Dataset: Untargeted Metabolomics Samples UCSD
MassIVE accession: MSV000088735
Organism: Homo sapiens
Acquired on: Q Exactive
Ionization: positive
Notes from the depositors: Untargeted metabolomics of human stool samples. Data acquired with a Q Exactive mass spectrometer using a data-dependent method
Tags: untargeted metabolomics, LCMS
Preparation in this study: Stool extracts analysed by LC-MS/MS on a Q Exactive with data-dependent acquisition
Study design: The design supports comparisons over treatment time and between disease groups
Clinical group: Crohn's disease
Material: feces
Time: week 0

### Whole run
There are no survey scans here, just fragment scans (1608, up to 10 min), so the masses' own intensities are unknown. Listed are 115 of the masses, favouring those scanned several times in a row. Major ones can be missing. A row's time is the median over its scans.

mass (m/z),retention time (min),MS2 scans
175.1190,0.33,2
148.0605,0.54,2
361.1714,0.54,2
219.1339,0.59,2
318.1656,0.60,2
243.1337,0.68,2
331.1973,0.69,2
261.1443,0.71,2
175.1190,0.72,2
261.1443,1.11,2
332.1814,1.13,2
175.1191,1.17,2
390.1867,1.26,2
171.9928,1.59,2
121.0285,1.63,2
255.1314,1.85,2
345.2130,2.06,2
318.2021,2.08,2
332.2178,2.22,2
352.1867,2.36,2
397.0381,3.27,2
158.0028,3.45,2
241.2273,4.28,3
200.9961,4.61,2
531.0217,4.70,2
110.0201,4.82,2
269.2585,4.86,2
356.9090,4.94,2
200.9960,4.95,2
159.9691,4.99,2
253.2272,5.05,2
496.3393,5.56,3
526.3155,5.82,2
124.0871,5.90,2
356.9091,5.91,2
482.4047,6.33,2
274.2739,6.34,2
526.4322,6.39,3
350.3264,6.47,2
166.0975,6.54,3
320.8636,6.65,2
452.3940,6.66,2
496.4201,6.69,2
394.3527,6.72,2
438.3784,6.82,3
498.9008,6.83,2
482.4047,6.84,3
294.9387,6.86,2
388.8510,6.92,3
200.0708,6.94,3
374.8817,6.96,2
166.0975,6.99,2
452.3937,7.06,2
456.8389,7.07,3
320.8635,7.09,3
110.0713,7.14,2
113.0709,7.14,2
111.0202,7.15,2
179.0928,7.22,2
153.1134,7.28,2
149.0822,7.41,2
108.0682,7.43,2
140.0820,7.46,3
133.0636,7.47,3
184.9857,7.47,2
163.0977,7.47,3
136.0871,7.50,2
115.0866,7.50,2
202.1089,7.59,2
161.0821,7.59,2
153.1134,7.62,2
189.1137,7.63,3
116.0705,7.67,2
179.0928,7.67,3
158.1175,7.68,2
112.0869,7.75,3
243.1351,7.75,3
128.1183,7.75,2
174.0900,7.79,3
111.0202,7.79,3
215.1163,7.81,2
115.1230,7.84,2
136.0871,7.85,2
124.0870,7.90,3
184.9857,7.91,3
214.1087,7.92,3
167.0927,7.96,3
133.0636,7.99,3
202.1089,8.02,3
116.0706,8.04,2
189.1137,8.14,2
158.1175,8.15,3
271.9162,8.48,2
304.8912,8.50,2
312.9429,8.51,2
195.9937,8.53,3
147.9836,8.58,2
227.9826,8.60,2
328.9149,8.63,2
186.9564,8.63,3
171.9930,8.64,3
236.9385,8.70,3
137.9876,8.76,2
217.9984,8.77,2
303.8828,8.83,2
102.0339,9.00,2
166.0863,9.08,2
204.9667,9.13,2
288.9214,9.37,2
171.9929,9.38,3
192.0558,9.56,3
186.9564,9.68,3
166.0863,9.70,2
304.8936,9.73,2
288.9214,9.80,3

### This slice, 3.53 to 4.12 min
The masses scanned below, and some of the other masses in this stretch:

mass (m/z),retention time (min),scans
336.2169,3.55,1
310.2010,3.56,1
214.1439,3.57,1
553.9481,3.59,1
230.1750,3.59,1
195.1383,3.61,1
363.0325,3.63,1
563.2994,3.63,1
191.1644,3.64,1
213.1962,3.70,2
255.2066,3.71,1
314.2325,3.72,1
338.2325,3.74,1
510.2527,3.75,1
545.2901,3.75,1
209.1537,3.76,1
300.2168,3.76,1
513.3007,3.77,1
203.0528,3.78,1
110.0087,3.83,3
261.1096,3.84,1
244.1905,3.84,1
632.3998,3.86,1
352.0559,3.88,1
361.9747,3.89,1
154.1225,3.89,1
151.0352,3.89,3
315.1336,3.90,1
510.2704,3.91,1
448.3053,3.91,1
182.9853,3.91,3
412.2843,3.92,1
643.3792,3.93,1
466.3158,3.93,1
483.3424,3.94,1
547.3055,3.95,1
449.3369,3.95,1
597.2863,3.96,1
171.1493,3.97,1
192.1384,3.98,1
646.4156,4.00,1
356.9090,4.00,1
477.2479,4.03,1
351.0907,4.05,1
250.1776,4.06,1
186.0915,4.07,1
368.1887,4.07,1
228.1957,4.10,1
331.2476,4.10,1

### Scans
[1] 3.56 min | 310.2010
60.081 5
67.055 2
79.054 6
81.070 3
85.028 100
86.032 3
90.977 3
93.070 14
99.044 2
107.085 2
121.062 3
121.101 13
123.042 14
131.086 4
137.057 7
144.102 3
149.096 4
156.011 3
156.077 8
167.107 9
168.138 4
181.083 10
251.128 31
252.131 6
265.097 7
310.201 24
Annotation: [M+H]+ of CAR 10:3, C17H27NO4 (rule-based lipid annotation).
Peak formulas, by exact mass: 60.081 = C3H10N+ | 79.054 = C6H7+ | 85.028 = C4H5O2+ | 93.070 = C7H9+ | 121.101 = C9H13+ | 149.096 = C10H13O+ | 167.107 = C10H15O2+ | 168.138 = C10H18NO+ | 251.128 = C14H19O4+ | 310.201 = C17H28NO4+ (precursor)

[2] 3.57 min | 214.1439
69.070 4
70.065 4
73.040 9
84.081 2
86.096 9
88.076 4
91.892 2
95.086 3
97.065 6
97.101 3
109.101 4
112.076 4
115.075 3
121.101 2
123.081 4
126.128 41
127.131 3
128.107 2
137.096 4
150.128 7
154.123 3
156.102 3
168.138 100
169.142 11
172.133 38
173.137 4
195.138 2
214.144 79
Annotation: Ion C11H20NO3+, likely [M+H]+ of C11H19NO3; structure open.
Peak formulas, by exact mass: 69.070 = C5H9+ | 86.096 = C5H12N+ | 97.065 = C6H9O+ | 123.081 = C8H11O+ | 126.128 = C8H16N+ | 150.128 = C10H16N+ | 168.138 = C10H18NO+ | 172.133 = C9H18NO2+ | 214.144 = C11H20NO3+ (precursor)
Chance of each structure for C11H19NO3 [M+H]+: 4-methyl-2-[[(Z)-4-oxopent-2-en-2-yl]amino]pentanoic acid, CC(=O)C=C(C)NC(CC(C)C)C(=O)O (0.30) | CCC(C)C(NC(C)=CC(C)=O)C(=O)O (in silico) (0.03) | other (0.67)

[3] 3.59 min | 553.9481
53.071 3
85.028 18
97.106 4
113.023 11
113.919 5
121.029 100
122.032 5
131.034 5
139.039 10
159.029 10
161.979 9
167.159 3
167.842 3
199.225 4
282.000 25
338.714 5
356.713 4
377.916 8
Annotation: By mass alone: 159.029 C6H7O5+, 139.039 C7H7O3+, 131.034 C5H7O4+, 113.023 C5H5O3+, 85.028 C4H5O2+.

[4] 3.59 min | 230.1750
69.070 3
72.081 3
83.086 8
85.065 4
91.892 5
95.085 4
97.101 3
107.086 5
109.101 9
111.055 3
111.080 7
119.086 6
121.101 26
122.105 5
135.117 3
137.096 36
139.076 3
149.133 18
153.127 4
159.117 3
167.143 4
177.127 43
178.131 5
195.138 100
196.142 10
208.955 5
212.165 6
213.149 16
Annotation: Ion C12H24NO3+, likely [M+NH4]+ of C12H20O3; structure open. Class: Lactones.
Peak formulas, by exact mass: 83.086 = C6H11+ | 85.065 = C5H9O+ | 107.086 = C8H11+ | 109.101 = C8H13+ | 111.080 = C7H11O+ | 119.086 = C9H11+ | 121.101 = C9H13+ | 137.096 = C9H13O+ | 149.133 = C11H17+ | 167.143 = C11H19O+ | 177.127 = C12H17O+ | 195.138 = C12H19O2+ | 212.165 = C12H22NO2+ | 213.149 = C12H21O3+

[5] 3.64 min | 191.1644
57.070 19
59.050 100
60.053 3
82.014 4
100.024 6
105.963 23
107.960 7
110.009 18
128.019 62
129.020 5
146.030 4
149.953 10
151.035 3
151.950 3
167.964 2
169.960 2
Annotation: Ion C10H23O3+, likely [M+H]+ of C10H22O3; structure open. Class: Organooxygen compounds.
Peak formulas, by exact mass: 57.070 = C4H9+ | 59.050 = C3H7O+
Chance of each structure for C10H22O3 [M+H]+: 1-(1-butoxypropan-2-yloxy)propan-2-ol, CCCCOCC(C)OCC(C)O (0.27) | 2-(2-butoxypropoxy)propan-1-ol, CCCCOC(C)COC(C)CO (0.05) | 3-(3-butoxypropoxy)propan-1-ol, CCCCOCCCOCCCO (in silico) (0.03) | 1-(2-butoxypropoxy)propan-2-ol, CCCCOC(C)COCC(C)O (0.03) | other (0.62)

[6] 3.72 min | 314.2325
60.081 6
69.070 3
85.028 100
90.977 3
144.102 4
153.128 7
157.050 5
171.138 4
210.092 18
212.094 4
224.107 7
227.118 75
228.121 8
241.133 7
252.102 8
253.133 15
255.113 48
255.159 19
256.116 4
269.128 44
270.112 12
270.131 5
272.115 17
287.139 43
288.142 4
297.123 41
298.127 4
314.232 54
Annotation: Fragments are those of a acylcarnitine. Mass fits CAR 10:1, C17H31NO4, as [M+H]+. Double-bond position and branching are not determined.
Peak formulas, by exact mass: 60.081 = C3H10N+ | 85.028 = C4H5O2+ | 153.128 = C10H17O+ | 157.050 = C7H9O4+ | 255.159 = C14H23O4+ | 314.232 = C17H32NO4+ (precursor)

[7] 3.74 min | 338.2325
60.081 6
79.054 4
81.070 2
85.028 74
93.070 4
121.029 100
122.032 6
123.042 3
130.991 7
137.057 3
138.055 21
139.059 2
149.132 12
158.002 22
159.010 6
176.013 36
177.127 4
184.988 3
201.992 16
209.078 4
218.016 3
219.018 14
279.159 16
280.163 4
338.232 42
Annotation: [M+H]+ of CAR 12:3, C19H31NO4 (rule-based lipid annotation).
Peak formulas, by exact mass: 60.081 = C3H10N+ | 85.028 = C4H5O2+ | 93.070 = C7H9+ | 121.029 = C7H5O2+ | 138.055 = C7H8NO2+ | 149.132 = C11H17+ | 177.127 = C12H17O+ | 279.159 = C16H23O4+ | 338.232 = C19H32NO4+ (precursor)

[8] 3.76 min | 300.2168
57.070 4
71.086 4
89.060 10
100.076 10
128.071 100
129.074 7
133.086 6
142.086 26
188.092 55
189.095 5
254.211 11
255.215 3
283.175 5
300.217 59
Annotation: Ion C16H30NO4+, likely [M+H]+ of C16H29NO4; structure open.
Peak formulas, by exact mass: 57.070 = C4H9+ | 71.086 = C5H11+ | 100.076 = C5H10NO+ | 128.071 = C6H10NO2+ | 142.086 = C7H12NO2+ | 188.092 = C8H14NO4+ | 254.211 = C15H28NO2+ | 300.217 = C16H30NO4+ (precursor)
Chance of each structure for C16H29NO4 [M+H]+: 4-(2-ethylhexoxy)-4-oxo-2-pyrrolidin-1-ylbutanoic acid, CCCCC(CC)COC(=O)CC(C(=O)O)N1CCCC1 (0.22) | CCCCC(CC)COC(=O)CCN1CCCC1C(=O)O (in silico) (0.08) | other (0.70)

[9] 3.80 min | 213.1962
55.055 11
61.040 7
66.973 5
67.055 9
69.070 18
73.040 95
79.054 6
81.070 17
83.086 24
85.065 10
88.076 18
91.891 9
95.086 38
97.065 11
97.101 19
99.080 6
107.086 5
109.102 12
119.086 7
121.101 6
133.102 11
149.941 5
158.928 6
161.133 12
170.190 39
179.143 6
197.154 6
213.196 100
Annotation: Ion C12H25N2O+, likely [M+H]+ of C12H24N2O; structure open.
Peak formulas, by exact mass: 55.055 = C4H7+ | 67.055 = C5H7+ | 69.070 = C5H9+ | 73.040 = C2H5N2O+ | 79.054 = C6H7+ | 81.070 = C6H9+ | 83.086 = C6H11+ | 85.065 = C5H9O+ | 88.076 = C4H10NO+ | 95.086 = C7H11+ | 97.065 = C6H9O+ | 97.101 = C7H13+ | 99.080 = C6H11O+ | 107.086 = C8H11+ | 109.102 = C8H13+ | 121.101 = C9H13+ | 170.190 = C11H24N+ | 213.196 = C12H25N2O+ (precursor)
Chance of each structure for C12H24N2O [M+H]+: C=CCCCCCCCCCNC(N)=O (in silico) (0.20) | 5-nonyl-4,5-dihydro-1,3-oxazol-2-amine, CCCCCCCCCC1CN=C(N)O1 (0.05) | other (0.75)

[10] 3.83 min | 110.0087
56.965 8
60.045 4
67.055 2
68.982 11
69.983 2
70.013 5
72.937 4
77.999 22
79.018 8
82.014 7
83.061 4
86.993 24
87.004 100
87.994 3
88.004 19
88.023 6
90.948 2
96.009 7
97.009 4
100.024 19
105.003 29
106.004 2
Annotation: Reads as magnesium adduct ion (MgC3H4NO2+).

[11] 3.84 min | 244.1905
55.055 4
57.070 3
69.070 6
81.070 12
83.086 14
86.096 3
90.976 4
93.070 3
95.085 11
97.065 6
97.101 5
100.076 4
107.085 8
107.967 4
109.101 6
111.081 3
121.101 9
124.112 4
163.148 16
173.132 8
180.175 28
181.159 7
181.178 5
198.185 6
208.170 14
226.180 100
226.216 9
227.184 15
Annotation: Ion C13H26NO3+, likely [M+H]+ of C13H25NO3; structure open. Class: Fatty Acyls.
Peak formulas, by exact mass: 55.055 = C4H7+ | 69.070 = C5H9+ | 81.070 = C6H9+ | 83.086 = C6H11+ | 95.085 = C7H11+ | 97.065 = C6H9O+ | 97.101 = C7H13+ | 100.076 = C5H10NO+ | 107.085 = C8H11+ | 109.101 = C8H13+ | 121.101 = C9H13+ | 163.148 = C12H19+ | 173.132 = C13H17+ | 180.175 = C12H22N+ | 181.159 = C12H21O+ | 198.185 = C12H24NO+ | 208.170 = C13H22NO+ | 226.180 = C13H24NO2+
Chance of each structure for C13H25NO3 [M+H]+: 13-amino-13-oxotridecanoic acid, NC(=O)CCCCCCCCCCCC(=O)O (in silico) (0.21) | other (0.79)

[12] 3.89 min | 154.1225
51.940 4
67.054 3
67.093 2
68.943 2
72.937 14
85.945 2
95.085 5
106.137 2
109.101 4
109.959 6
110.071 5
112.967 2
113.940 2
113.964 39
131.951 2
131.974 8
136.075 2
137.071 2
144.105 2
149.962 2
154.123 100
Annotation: Likely inorganic or metal-containing ion.

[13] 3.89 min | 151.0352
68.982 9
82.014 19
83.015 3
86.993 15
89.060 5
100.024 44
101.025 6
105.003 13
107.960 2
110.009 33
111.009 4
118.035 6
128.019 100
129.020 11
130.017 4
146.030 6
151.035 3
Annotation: Reads as magnesium adduct ion (MgC5H7N2O2+).

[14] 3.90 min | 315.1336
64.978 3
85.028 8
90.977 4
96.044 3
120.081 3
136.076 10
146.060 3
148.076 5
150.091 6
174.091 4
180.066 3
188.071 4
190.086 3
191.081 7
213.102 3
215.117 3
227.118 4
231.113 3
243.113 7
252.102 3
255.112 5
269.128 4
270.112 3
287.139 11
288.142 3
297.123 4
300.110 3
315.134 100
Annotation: Best ion formula, uncertain: C17H19N2O4+.
Peak formulas, by exact mass: 85.028 = C4H5O2+ | 96.044 = C5H6NO+ | 120.081 = C8H10N+ | 136.076 = C8H10NO+ | 146.060 = C9H8NO+ | 148.076 = C9H10NO+ | 150.091 = C9H12NO+ | 174.091 = C11H12NO+ | 180.066 = C9H10NO3+ | 188.071 = C11H10NO2+ | 190.086 = C11H12NO2+ | 191.081 = C10H11N2O2+ | 213.102 = C13H13N2O+ | 215.117 = C13H15N2O+ | 227.118 = C14H15N2O+ | 231.113 = C13H15N2O2+ | 243.113 = C14H15N2O2+ | 252.102 = C16H14NO2+ | 255.112 = C15H15N2O2+ | 269.128 = C16H17N2O2+ | 270.112 = C16H16NO3+ | 287.139 = C16H19N2O3+ | 297.123 = C17H17N2O3+ | 300.110 = C16H16N2O4+• | 315.134 = C17H19N2O4+ (precursor)

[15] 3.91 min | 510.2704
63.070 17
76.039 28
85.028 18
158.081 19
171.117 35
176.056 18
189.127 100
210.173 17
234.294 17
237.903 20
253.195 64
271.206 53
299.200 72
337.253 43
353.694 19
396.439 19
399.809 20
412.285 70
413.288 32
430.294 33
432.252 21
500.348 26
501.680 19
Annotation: Ranked ion formulas (unconfirmed): C26H40NO9+ 0.15. By mass alone: 171.117 C13H15+, 158.081 C7H12NO3+, 85.028 C4H5O2+, 76.039 C2H6NO2+.

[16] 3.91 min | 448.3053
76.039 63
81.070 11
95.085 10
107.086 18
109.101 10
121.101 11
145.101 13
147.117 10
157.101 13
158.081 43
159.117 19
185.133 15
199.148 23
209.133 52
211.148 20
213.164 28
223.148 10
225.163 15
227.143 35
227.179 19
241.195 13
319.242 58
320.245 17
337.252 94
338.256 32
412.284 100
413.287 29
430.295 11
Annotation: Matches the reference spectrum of glycocholic acid. Formula C26H43NO6, ion [M+H-H2O]+, structure CC(CCC(=O)NCC(=O)O)C1CCC2C3C(O)CC4CC(O)CCC4(C)C3CC(O)C12C. Isomers are not excluded.
Peak formulas, by exact mass: 76.039 = C2H6NO2+ | 81.070 = C6H9+ | 95.085 = C7H11+ | 107.086 = C8H11+ | 109.101 = C8H13+ | 121.101 = C9H13+ | 145.101 = C11H13+ | 147.117 = C11H15+ | 157.101 = C12H13+ | 158.081 = C7H12NO3+ (piece *C(C)CCC(=O)NCC(=O)O) | 159.117 = C12H15+ | 185.133 = C14H17+ | 199.148 = C15H19+ | 209.133 = C16H17+ | 211.148 = C16H19+ | 213.164 = C16H21+ | 223.148 = C17H19+ | 225.163 = C17H21+ | 227.143 = C16H19O+ | 227.179 = C17H23+ | 241.195 = C18H25+ | 319.242 = C24H31+ | 337.252 = C24H33O+ | 412.284 = C26H38NO3+ | 430.295 = C26H40NO4+

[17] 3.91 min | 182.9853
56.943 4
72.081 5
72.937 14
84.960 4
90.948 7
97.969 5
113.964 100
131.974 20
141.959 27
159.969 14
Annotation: Likely inorganic or metal-containing ion.

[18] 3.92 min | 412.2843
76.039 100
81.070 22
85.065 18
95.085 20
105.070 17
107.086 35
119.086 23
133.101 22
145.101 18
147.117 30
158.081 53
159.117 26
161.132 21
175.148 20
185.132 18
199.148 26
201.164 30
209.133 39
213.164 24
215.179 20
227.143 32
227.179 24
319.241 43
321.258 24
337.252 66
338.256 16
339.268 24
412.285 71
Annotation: Level 3: related to the [M+H-2H2O]+ ion of Glycoursodeoxycholic acid, CC(CCC(=O)NCC(=O)O)C1CCC2C3C(O)CC4CC(O)CCC4(C)C3CCC12C, with -H2 (-2.0157 Da). Ion formula C26H38NO3+. The link is tentative.
Peak formulas, by exact mass: 76.039 = C2H6NO2+ | 81.070 = C6H9+ | 85.065 = C5H9O+ | 95.085 = C7H11+ | 105.070 = C8H9+ | 107.086 = C8H11+ | 119.086 = C9H11+ | 133.101 = C10H13+ | 145.101 = C11H13+ | 147.117 = C11H15+ | 158.081 = C7H12NO3+ | 159.117 = C12H15+ | 161.132 = C12H17+ | 175.148 = C13H19+ | 185.132 = C14H17+ | 199.148 = C15H19+ | 201.164 = C15H21+ | 209.133 = C16H17+ | 213.164 = C16H21+ | 215.179 = C16H23+ | 227.143 = C16H19O+ | 227.179 = C17H23+ | 319.241 = C24H31+ | 321.258 = C24H33+ | 337.252 = C24H33O+ | 339.268 = C24H35O+ | 412.285 = C26H38NO3+ (precursor)

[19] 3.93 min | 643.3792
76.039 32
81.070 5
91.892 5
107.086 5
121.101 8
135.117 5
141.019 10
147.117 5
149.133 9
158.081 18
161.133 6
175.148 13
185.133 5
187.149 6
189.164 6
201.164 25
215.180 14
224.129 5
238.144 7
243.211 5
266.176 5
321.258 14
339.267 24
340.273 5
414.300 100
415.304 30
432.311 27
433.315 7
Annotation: Ion C32H55N2O11+, likely [M+NH4]+ of C32H51NO11; structure open. Class: Steroids and steroid derivatives.
Peak formulas, by exact mass: 76.039 = C2H6NO2+ | 81.070 = C6H9+ | 107.086 = C8H11+ | 121.101 = C9H13+ | 135.117 = C10H15+ | 141.019 = C6H5O4+ | 147.117 = C11H15+ | 149.133 = C11H17+ | 158.081 = C7H12NO3+ | 161.133 = C12H17+ | 175.148 = C13H19+ | 185.133 = C14H17+ | 187.149 = C14H19+ | 189.164 = C14H21+ | 201.164 = C15H21+ | 215.180 = C16H23+ | 224.129 = C12H18NO3+ | 238.144 = C13H20NO3+ | 243.211 = C18H27+ | 266.176 = C15H24NO3+ | 321.258 = C24H33+ | 339.267 = C24H35O+ | 414.300 = C26H40NO3+ | 432.311 = C26H42NO4+

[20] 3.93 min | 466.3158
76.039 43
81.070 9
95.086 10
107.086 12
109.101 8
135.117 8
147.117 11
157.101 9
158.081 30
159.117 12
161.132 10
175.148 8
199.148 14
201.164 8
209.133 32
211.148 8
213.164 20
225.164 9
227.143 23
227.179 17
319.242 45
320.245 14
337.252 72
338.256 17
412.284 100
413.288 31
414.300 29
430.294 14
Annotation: Elutes with scan 16, and together they fit one molecule, C26H43NO6, as [M+H-H2O]+ there and [M+H]+ here. [M+H]+ of glycocholic acid (C26H43NO6); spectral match. C1(O)CC2CC(O)CCC2(C)C2CC(O)C3(C)C(C(C)CCC(=O)NCC(=O)O)CCC3C12. (Steroids and steroid derivatives).
Peak formulas, by exact mass: 76.039 = C2H6NO2+ | 81.070 = C6H9+ | 95.086 = C7H11+ | 107.086 = C8H11+ | 109.101 = C8H13+ | 135.117 = C10H15+ | 147.117 = C11H15+ | 157.101 = C12H13+ | 158.081 = C7H12NO3+ (piece *C(C)CCC(=O)NCC(=O)O) | 159.117 = C12H15+ | 161.132 = C12H17+ | 175.148 = C13H19+ | 199.148 = C15H19+ | 201.164 = C15H21+ | 209.133 = C16H17+ | 211.148 = C16H19+ | 213.164 = C16H21+ | 225.164 = C17H21+ | 227.143 = C16H19O+ | 227.179 = C17H23+ | 319.242 = C24H31+ | 337.252 = C24H33O+ | 412.284 = C26H38NO3+ | 430.294 = C26H40NO4+

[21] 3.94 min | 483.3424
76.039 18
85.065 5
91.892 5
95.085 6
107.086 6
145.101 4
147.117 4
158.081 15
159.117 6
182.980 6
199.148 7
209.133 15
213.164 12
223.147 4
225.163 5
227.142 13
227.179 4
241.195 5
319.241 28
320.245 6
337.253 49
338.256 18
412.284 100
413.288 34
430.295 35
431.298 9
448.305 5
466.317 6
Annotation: Elutes with scan 16, and the two masses fit one molecule, C26H43NO6, as [M+H-H2O]+ there and [M+NH4]+ here. Tentative: glycocholic acid (C26H43NO6, [M+NH4]+), CC(CCC(=O)NCC(=O)O)C1CCC2C3C(O)CC4CC(O)CCC4(C)C3CC(O)C12C, or a close isomer.
Peak formulas, by exact mass: 76.039 = C2H6NO2+ | 85.065 = C5H9O+ | 95.085 = C7H11+ | 107.086 = C8H11+ | 145.101 = C11H13+ | 147.117 = C11H15+ | 158.081 = C7H12NO3+ | 159.117 = C12H15+ | 199.148 = C15H19+ | 209.133 = C16H17+ | 213.164 = C16H21+ | 223.147 = C17H19+ | 225.163 = C17H21+ | 227.142 = C16H19O+ | 227.179 = C17H23+ | 241.195 = C18H25+ | 319.241 = C24H31+ | 337.253 = C24H33O+ | 412.284 = C26H38NO3+ | 430.295 = C26H40NO4+

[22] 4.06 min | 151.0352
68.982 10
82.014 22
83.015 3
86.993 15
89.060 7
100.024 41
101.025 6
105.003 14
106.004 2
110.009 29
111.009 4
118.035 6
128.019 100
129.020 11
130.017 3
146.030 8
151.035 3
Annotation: Reads as magnesium adduct ion (MgC5H7N2O2+).

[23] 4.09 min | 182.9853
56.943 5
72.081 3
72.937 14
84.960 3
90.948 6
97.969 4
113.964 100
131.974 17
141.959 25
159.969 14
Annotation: Likely inorganic or metal-containing ion.

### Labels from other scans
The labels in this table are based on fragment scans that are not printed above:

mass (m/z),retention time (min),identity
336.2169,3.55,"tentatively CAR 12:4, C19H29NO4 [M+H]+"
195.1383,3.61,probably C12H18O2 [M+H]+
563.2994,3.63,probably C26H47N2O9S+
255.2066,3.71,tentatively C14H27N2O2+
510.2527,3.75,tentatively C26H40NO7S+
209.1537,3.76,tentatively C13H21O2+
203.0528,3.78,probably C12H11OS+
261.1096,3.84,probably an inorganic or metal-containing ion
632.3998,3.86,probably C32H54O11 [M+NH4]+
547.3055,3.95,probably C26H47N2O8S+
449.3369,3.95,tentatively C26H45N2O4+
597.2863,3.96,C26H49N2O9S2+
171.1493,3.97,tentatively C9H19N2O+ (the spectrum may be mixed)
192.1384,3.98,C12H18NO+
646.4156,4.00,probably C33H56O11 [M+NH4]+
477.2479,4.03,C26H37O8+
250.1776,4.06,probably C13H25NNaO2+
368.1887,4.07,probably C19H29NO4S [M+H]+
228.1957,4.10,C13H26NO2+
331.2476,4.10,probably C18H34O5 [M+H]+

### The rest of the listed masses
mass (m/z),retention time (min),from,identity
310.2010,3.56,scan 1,"CAR 10:3, C17H27NO4 [M+H]+"
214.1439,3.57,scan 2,probably C11H19NO3 [M+H]+
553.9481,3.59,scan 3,not assigned
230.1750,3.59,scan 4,probably C12H20O3 [M+NH4]+
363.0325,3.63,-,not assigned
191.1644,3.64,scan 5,probably C10H22O3 [M+H]+
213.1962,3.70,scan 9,probably C12H24N2O [M+H]+
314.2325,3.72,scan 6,"CAR 10:1, C17H31NO4 [M+H]+"
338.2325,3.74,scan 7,"CAR 12:3, C19H31NO4 [M+H]+"
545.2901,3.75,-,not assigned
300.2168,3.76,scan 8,probably C16H29NO4 [M+H]+
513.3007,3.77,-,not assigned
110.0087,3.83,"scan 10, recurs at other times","probably a magnesium adduct ion (perhaps background, or a peak's tail)"
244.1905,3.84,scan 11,probably C13H25NO3 [M+H]+
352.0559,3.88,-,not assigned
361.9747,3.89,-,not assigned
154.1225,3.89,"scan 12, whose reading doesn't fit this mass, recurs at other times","not assigned (perhaps background, or a peak's tail)"
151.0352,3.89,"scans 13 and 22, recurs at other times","probably a magnesium adduct ion (perhaps background, or a peak's tail)"
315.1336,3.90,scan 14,tentatively C17H19N2O4+
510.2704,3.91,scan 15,not assigned
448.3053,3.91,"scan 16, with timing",probably [M+H-H2O]+ of the molecule that gives 466.3158 (putatively glycocholic acid)
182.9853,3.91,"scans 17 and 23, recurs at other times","probably an inorganic or metal-containing ion (perhaps background, or a peak's tail)"
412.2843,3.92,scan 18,C26H38NO3+
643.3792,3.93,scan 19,probably C32H51NO11 [M+NH4]+
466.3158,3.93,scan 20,"putatively glycocholic acid, C26H43NO6 [M+H]+"
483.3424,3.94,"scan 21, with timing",probably [M+NH4]+ of the molecule that gives 466.3158 (putatively glycocholic acid)
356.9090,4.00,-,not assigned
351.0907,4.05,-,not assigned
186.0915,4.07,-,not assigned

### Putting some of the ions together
- At 3.93 min, 3 masses probably come from one molecule, putatively glycocholic acid (C26H43NO6): 466.3158 [M+H]+, 483.3424 [M+NH4]+ and 448.3053 [M+H-H2O]+.